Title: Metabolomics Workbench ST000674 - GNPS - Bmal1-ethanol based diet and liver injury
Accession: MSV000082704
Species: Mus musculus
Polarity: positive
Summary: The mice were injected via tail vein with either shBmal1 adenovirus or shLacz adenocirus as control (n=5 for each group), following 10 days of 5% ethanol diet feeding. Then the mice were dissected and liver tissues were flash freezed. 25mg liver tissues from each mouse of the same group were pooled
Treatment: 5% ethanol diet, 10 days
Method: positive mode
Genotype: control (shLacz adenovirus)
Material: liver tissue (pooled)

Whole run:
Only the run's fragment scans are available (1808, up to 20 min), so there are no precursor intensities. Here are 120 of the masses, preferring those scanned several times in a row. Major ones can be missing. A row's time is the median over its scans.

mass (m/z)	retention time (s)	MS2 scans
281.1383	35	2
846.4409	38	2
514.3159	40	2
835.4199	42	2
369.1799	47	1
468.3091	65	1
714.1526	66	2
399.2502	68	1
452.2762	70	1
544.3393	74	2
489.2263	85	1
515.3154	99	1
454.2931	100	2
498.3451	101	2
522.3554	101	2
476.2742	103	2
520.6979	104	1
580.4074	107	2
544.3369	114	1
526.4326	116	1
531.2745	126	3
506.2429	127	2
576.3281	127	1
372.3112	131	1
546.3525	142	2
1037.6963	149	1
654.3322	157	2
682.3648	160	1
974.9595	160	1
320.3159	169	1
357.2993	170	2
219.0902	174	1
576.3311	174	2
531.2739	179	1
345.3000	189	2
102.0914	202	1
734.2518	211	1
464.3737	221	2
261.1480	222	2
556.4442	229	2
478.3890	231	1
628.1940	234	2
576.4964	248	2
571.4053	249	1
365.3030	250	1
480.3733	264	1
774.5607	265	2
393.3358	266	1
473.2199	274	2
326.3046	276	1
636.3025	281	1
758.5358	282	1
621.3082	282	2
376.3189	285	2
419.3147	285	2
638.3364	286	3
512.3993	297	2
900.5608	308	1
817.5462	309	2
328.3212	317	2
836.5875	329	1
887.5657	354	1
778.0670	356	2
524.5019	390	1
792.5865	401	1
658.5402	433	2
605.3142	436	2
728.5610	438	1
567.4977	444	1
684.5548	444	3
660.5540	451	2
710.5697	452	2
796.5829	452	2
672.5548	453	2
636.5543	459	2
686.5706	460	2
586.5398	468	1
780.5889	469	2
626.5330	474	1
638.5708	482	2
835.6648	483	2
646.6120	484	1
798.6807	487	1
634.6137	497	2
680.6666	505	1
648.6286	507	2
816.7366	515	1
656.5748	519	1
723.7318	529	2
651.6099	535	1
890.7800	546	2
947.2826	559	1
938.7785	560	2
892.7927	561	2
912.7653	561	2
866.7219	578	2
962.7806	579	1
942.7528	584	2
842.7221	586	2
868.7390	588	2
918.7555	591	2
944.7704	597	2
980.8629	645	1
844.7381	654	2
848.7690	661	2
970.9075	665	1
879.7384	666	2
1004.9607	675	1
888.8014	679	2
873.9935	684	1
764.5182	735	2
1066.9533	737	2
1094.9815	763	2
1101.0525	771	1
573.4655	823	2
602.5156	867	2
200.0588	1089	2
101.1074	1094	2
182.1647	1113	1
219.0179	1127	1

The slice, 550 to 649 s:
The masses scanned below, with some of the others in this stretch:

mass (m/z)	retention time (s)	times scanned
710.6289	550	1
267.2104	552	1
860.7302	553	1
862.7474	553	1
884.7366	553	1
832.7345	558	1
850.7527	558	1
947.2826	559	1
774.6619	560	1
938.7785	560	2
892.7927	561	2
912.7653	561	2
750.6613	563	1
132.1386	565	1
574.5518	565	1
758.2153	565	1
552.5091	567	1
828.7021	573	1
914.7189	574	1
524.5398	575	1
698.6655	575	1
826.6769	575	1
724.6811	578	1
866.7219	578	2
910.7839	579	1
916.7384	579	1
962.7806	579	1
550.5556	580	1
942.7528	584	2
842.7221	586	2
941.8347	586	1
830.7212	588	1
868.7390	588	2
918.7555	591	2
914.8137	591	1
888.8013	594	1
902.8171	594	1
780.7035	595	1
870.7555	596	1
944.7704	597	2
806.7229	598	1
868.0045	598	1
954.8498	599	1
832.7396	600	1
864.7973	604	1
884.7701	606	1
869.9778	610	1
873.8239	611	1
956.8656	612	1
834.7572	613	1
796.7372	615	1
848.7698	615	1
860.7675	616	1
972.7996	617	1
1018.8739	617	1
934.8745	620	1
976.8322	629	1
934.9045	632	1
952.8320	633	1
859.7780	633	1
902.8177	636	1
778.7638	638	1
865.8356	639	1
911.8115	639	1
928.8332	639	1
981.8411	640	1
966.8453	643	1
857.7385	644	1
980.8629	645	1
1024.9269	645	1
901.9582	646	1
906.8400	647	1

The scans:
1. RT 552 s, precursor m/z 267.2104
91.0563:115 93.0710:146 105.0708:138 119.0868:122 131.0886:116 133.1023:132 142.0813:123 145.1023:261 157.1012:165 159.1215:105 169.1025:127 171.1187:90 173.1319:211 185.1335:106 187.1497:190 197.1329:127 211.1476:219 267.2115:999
Best ion formula, uncertain: C20H27+.
Peak formulas, by exact mass:
  267.2115 precursor
  211.1476 C16H19+ (loss of C4H8)
  197.1329 C15H17+ (loss of C5H10)
  187.1497 C14H19+ (loss of C6H8)
  185.1335 C14H17+ (loss of C6H10)
  173.1319 C13H17+ (loss of C7H10)
  169.1025 C13H13+ (loss of C7H14)
  157.1012 C12H13+
  145.1023 C11H13+
  133.1023 C10H13+
  119.0868 C9H11+
  105.0708 C8H9+
  93.0710 C7H9+

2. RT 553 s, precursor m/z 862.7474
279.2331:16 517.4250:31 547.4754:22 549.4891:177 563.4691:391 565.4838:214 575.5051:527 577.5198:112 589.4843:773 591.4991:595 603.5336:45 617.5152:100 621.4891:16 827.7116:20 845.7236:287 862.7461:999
Likely formula C53H96O7 ([M+NH4]+, ion C53H100NO7+).
Peak formulas, by exact mass:
  862.7461 precursor
  845.7236 C53H97O7+ (loss of NH3)
  617.5152 C39H69O5+
  603.5336 C39H71O4+
  591.4991 C37H67O5+
  589.4843 C37H65O5+
  577.5198 C37H69O4+
  575.5051 C37H67O4+
  565.4838 C35H65O5+
  563.4691 C35H63O5+
  549.4891 C35H65O4+
  517.4250 C33H57O4+

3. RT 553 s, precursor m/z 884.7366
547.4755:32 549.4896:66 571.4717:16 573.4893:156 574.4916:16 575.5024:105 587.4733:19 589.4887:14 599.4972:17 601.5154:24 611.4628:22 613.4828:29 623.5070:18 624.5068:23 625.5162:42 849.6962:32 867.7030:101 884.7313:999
Best ion formula, uncertain: C55H98NO7+.
Peak formulas, by exact mass:
  884.7313 precursor
  849.6962 C55H93O6+ (loss of H2O + NH3)
  625.5162 C41H69O4+
  623.5070 C41H67O4+
  613.4828 C39H65O5+
  575.5024 C37H67O4+
  573.4893 C37H65O4+
  571.4717 C37H63O4+
  549.4896 C35H65O4+
  547.4755 C35H63O4+

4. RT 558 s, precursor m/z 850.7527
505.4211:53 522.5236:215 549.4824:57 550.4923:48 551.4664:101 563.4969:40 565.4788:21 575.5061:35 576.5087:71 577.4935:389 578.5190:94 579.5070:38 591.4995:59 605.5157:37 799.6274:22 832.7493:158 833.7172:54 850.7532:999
Best ion formula, uncertain: C52H100NO7+.
Peak formulas, by exact mass:
  850.7532 precursor
  605.5157 C38H69O5+
  591.4995 C37H67O5+
  578.5190 C36H68NO4+
  576.5087 C37H68O4+•
  575.5061 C37H67O4+
  551.4664 C34H63O5+
  522.5236 C34H68NO2+

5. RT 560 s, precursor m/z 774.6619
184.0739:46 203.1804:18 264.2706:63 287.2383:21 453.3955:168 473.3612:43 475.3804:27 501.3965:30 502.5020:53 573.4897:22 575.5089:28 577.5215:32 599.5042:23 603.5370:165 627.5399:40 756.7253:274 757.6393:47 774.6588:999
Ion formula C48H88NO6+; adduct and structure open.
Peak formulas, by exact mass:
  774.6588 precursor
  757.6393 C48H85O6+ (loss of NH3)
  627.5399 C41H71O4+
  603.5370 C39H71O4+
  599.5042 C39H67O4+
  577.5215 C37H69O4+
  573.4897 C37H65O4+
  502.5020 C34H64NO+
  501.3965 C32H53O4+
  475.3804 C30H51O4+
  473.3612 C30H49O4+
  453.3955 C28H53O4+
  287.2383 C20H31O+
  264.2706 C18H34N+
  203.1804 C15H23+

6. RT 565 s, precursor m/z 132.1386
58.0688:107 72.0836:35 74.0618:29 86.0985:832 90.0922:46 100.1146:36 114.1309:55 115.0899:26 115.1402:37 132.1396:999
Best ion formula, uncertain: C7H18NO+. The call may need more than this one scan.

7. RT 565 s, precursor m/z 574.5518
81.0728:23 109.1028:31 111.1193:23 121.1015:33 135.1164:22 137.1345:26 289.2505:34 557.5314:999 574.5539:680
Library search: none. Formula candidates: C38H72NO2+ 0.28.

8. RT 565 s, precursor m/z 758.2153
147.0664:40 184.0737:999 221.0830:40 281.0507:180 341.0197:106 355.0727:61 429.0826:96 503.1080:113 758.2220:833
Reads as siloxane background ion.

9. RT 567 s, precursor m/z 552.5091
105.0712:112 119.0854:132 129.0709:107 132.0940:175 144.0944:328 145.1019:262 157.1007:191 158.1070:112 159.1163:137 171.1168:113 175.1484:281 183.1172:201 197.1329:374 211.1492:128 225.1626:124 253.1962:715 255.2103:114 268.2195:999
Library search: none. No confident formula. Fragments with one fitting formula: 171.1168 C13H15+, 145.1019 C11H13+, 129.0709 C10H9+, 119.0854 C9H11+, 105.0712 C8H9+.

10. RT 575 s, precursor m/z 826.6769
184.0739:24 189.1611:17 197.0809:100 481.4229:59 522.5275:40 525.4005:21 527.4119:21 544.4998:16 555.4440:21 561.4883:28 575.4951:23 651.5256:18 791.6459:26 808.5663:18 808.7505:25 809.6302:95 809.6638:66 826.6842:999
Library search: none. No confident formula. Mass differences fit H2O + NH3 to 791.6459.

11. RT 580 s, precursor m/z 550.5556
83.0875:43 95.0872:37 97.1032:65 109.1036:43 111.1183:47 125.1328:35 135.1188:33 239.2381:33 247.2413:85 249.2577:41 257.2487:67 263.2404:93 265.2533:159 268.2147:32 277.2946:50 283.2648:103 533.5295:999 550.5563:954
Likely formula C36H68O2 ([M+NH4]+, ion C36H72NO2+).
Peak formulas, by exact mass:
  550.5563 precursor
  533.5295 C36H69O2+ (loss of NH3)
  283.2648 C18H35O2+
  265.2533 C18H33O+
  257.2487 C16H33O2+
  249.2577 C18H33+
  247.2413 C18H31+

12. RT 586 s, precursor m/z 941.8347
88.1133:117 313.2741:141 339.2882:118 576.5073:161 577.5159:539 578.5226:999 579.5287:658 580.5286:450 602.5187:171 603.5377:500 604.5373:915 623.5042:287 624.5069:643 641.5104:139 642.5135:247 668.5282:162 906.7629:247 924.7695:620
Best ion formula, uncertain: C60H110NO6+. The selected precursor is its M+1 isotope peak.

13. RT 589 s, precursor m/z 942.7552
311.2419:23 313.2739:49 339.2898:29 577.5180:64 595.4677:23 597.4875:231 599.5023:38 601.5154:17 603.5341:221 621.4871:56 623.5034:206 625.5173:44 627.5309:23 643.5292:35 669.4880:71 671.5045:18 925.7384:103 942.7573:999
Lipid: TG 58:11 (C61H96O6, [M+NH4]+). Only the total of carbons and double bonds is known.
Peak formulas, by exact mass:
  942.7573 precursor
  671.5045 C45H67O4+
  669.4880 C45H65O4+
  643.5292 C41H71O5+
  625.5173 C41H69O4+
  623.5034 C41H67O4+
  621.4871 C41H65O4+
  603.5341 C39H71O4+
  599.5023 C39H67O4+
  597.4875 C39H65O4+
  577.5180 C37H69O4+
  339.2898 C21H39O3+
  313.2739 C19H37O3+

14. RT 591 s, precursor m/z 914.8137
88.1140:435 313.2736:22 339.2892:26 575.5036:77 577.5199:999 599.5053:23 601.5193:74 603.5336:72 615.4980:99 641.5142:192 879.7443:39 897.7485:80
Best ion formula, uncertain: C58H108NO6+. Class: Glycerolipids.
Peak formulas, by exact mass:
  615.4980 C39H67O5+
  603.5336 C39H71O4+
  601.5193 C39H69O4+
  577.5199 C37H69O4+
  575.5036 C37H67O4+

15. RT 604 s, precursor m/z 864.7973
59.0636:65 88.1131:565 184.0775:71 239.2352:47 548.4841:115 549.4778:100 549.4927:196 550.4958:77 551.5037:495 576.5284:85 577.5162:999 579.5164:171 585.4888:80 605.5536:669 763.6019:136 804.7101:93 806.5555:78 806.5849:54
Ion formula C54H106NO6+; adduct and structure open. A better scan would help confirm this.
Peak formulas, by exact mass:
  605.5536 C39H73O4+
  551.5037 C35H67O4+
  549.4927 C35H65O4+
  549.4778 C34H63NO4+•
  548.4841 C35H64O4+•

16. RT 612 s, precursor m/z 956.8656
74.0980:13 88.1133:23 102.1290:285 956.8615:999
Best ion formula, uncertain: C61H114NO6+.

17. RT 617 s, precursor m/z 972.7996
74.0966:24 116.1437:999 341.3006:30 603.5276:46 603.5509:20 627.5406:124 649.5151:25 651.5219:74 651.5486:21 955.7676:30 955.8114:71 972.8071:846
Best ion formula, uncertain: C61H107NNaO6+. Another ion of the same compound would help confirm this.
Peak formulas, by exact mass:
  972.8071 precursor
  116.1437 C7H18N+

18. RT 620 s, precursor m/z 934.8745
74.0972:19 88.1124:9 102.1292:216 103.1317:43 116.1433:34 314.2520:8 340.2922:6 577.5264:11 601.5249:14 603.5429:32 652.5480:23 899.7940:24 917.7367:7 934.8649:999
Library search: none. No confident formula. Fragments with one fitting formula: 116.1433 C7H18N+, 74.0972 C4H12N+.

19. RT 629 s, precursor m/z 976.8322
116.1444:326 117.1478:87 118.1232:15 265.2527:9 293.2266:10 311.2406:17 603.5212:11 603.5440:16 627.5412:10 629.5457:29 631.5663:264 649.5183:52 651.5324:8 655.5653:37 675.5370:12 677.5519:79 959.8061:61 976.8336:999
Best ion formula, uncertain: C63H110NO6+.
Peak formulas, by exact mass:
  976.8336 precursor
  959.8061 C63H107O6+ (loss of NH3)
  677.5519 C45H73O4+
  655.5653 C43H75O4+
  649.5183 C43H69O4+
  631.5663 C41H75O4+

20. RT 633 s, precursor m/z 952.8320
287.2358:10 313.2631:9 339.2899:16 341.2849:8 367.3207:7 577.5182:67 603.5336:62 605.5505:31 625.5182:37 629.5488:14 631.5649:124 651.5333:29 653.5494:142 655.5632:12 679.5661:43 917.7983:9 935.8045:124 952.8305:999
Level 3: TG 58:6 | C61H106O6 | [M+NH4]+. Sum composition; the individual chains are not resolved.
Peak formulas, by exact mass:
  952.8305 precursor
  935.8045 C61H107O6+ (loss of NH3)
  917.7983 C61H105O5+ (loss of H2O + NH3)
  679.5661 C45H75O4+
  655.5632 C43H75O4+
  653.5494 C43H73O4+
  651.5333 C43H71O4+
  631.5649 C41H75O4+
  629.5488 C41H73O4+
  625.5182 C41H69O4+
  605.5505 C39H73O4+
  603.5336 C39H71O4+
  577.5182 C37H69O4+
  367.3207 C23H43O3+
  341.2849 C24H37O+
  339.2899 C21H39O3+
  287.2358 C20H31O+

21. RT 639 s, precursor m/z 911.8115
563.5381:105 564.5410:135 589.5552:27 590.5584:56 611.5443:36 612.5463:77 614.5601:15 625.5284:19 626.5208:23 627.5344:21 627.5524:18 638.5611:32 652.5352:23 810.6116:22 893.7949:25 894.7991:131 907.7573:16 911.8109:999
Best ion formula, uncertain: C59H107O6+. Another ion of the same compound would help confirm this.

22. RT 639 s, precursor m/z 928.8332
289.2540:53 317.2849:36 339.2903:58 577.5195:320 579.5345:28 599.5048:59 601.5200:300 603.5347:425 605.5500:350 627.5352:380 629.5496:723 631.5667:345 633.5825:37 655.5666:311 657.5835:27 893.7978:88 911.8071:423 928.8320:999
Level 3: TG 56:4 | C59H106O6 | [M+NH4]+. Sum composition; the individual chains are not resolved.
Peak formulas, by exact mass:
  928.8320 precursor
  911.8071 C59H107O6+ (loss of NH3)
  893.7978 C59H105O5+ (loss of H2O + NH3)
  655.5666 C43H75O4+
  633.5825 C41H77O4+
  631.5667 C41H75O4+
  629.5496 C41H73O4+
  627.5352 C41H71O4+
  605.5500 C39H73O4+
  603.5347 C39H71O4+
  601.5200 C39H69O4+
  599.5048 C39H67O4+
  577.5195 C37H69O4+
  339.2903 C21H39O3+
  317.2849 C22H37O+
  289.2540 C20H33O+

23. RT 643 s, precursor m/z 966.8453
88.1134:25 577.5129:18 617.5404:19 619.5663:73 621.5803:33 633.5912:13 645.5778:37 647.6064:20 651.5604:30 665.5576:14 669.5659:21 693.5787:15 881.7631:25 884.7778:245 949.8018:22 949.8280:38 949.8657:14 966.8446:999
Best ion formula, uncertain: C62H112NO6+. Class: Glycerolipids.
Peak formulas, by exact mass:
  966.8446 precursor
  949.8280 C62H109O6+ (loss of NH3)
  884.7778 C56H102NO6+ (loss of C6H10)
  881.7631 C57H101O6+ (loss of C5H11N)
  693.5787 C46H77O4+
  621.5803 C40H77O4+
  619.5663 C40H75O4+

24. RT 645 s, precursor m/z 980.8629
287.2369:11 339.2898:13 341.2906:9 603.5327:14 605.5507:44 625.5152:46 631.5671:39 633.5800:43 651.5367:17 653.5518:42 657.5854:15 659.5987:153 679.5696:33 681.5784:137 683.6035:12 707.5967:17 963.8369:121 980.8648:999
Level 3: TG 60:6 | C63H110O6 | [M+NH4]+. Sum composition; the individual chains are not resolved.
Peak formulas, by exact mass:
  980.8648 precursor
  963.8369 C63H111O6+ (loss of NH3)
  707.5967 C47H79O4+
  683.6035 C45H79O4+
  679.5696 C45H75O4+
  659.5987 C43H79O4+
  657.5854 C43H77O4+
  653.5518 C43H73O4+
  651.5367 C43H71O4+
  633.5800 C41H77O4+
  631.5671 C41H75O4+
  605.5507 C39H73O4+
  603.5327 C39H71O4+
  339.2898 C21H39O3+
  287.2369 C20H31O+

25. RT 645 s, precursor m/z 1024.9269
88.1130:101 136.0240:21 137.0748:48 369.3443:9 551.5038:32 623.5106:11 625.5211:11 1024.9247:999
Best ion formula, uncertain: C66H122NO6+.
Peak formulas, by exact mass:
  1024.9247 precursor
  625.5211 C41H69O4+
  623.5106 C37H69NO6+•

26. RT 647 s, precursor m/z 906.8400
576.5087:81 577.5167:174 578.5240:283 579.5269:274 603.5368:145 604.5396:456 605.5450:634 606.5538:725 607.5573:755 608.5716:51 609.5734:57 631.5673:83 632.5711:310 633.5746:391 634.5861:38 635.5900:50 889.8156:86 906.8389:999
Ion formula C57H110NO6+; adduct and structure open. Class: Glycerolipids. The selected precursor is its M+2 isotope peak.

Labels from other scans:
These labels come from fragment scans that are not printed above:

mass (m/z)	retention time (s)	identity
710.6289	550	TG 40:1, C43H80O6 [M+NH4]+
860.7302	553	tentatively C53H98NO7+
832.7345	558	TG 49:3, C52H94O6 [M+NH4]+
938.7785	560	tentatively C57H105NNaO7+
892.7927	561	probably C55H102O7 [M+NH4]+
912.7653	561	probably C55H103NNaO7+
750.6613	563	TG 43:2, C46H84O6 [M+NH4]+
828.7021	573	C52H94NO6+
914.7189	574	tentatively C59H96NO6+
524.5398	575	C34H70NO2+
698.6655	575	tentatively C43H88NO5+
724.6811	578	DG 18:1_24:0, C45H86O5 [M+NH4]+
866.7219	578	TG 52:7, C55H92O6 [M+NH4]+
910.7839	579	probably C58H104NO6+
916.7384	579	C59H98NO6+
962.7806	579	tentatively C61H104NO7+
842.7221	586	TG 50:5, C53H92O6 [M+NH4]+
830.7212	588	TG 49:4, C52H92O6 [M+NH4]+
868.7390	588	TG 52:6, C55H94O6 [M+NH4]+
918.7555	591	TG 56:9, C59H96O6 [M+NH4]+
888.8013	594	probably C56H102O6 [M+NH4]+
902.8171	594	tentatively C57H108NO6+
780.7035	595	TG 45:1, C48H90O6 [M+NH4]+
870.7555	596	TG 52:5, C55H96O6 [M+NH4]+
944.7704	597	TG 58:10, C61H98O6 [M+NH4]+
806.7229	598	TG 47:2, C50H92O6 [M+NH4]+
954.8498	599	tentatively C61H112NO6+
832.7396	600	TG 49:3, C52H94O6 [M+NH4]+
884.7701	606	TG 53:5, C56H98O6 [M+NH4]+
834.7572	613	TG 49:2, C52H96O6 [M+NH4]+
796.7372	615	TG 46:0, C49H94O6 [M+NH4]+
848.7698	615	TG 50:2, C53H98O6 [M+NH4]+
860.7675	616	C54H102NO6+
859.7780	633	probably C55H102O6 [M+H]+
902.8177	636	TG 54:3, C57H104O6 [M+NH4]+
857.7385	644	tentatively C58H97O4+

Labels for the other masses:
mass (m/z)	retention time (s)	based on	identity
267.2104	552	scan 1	tentatively C20H27+
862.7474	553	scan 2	probably C53H96O7 [M+NH4]+
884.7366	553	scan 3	tentatively C55H98NO7+
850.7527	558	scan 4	tentatively C52H100NO7+
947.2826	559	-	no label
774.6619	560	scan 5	C48H88NO6+
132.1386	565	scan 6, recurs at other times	tentatively C7H18NO+ (perhaps background, or a peak's tail)
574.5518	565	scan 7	no label
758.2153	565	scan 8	probably a siloxane background ion
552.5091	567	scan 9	no label
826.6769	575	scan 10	no label
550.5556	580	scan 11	probably C36H68O2 [M+NH4]+
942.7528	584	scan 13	TG 58:11, C61H96O6 [M+NH4]+
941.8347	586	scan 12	perhaps an isotope peak of C60H110NO6+
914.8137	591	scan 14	tentatively C58H108NO6+
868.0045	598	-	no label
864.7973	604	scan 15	probably C54H106NO6+
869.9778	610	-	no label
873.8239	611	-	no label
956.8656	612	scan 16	tentatively C61H114NO6+
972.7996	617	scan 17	tentatively C61H107NNaO6+
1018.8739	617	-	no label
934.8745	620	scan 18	no label
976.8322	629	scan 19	tentatively C63H110NO6+
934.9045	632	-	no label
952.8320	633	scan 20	TG 58:6, C61H106O6 [M+NH4]+
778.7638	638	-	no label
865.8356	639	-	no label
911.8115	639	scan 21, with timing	probably [M+H]+ of the molecule that gives 928.8332 (TG 56:4)
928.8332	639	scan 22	TG 56:4, C59H106O6 [M+NH4]+
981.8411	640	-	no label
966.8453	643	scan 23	tentatively C62H112NO6+
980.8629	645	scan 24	TG 60:6, C63H110O6 [M+NH4]+
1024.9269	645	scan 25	tentatively C66H122NO6+
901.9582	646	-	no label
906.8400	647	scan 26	perhaps an isotope peak of C57H110NO6+

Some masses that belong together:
- At 639 s, 2 masses probably come from one molecule, TG 56:4 (C59H106O6): 928.8332 [M+NH4]+ and 911.8115 [M+H]+.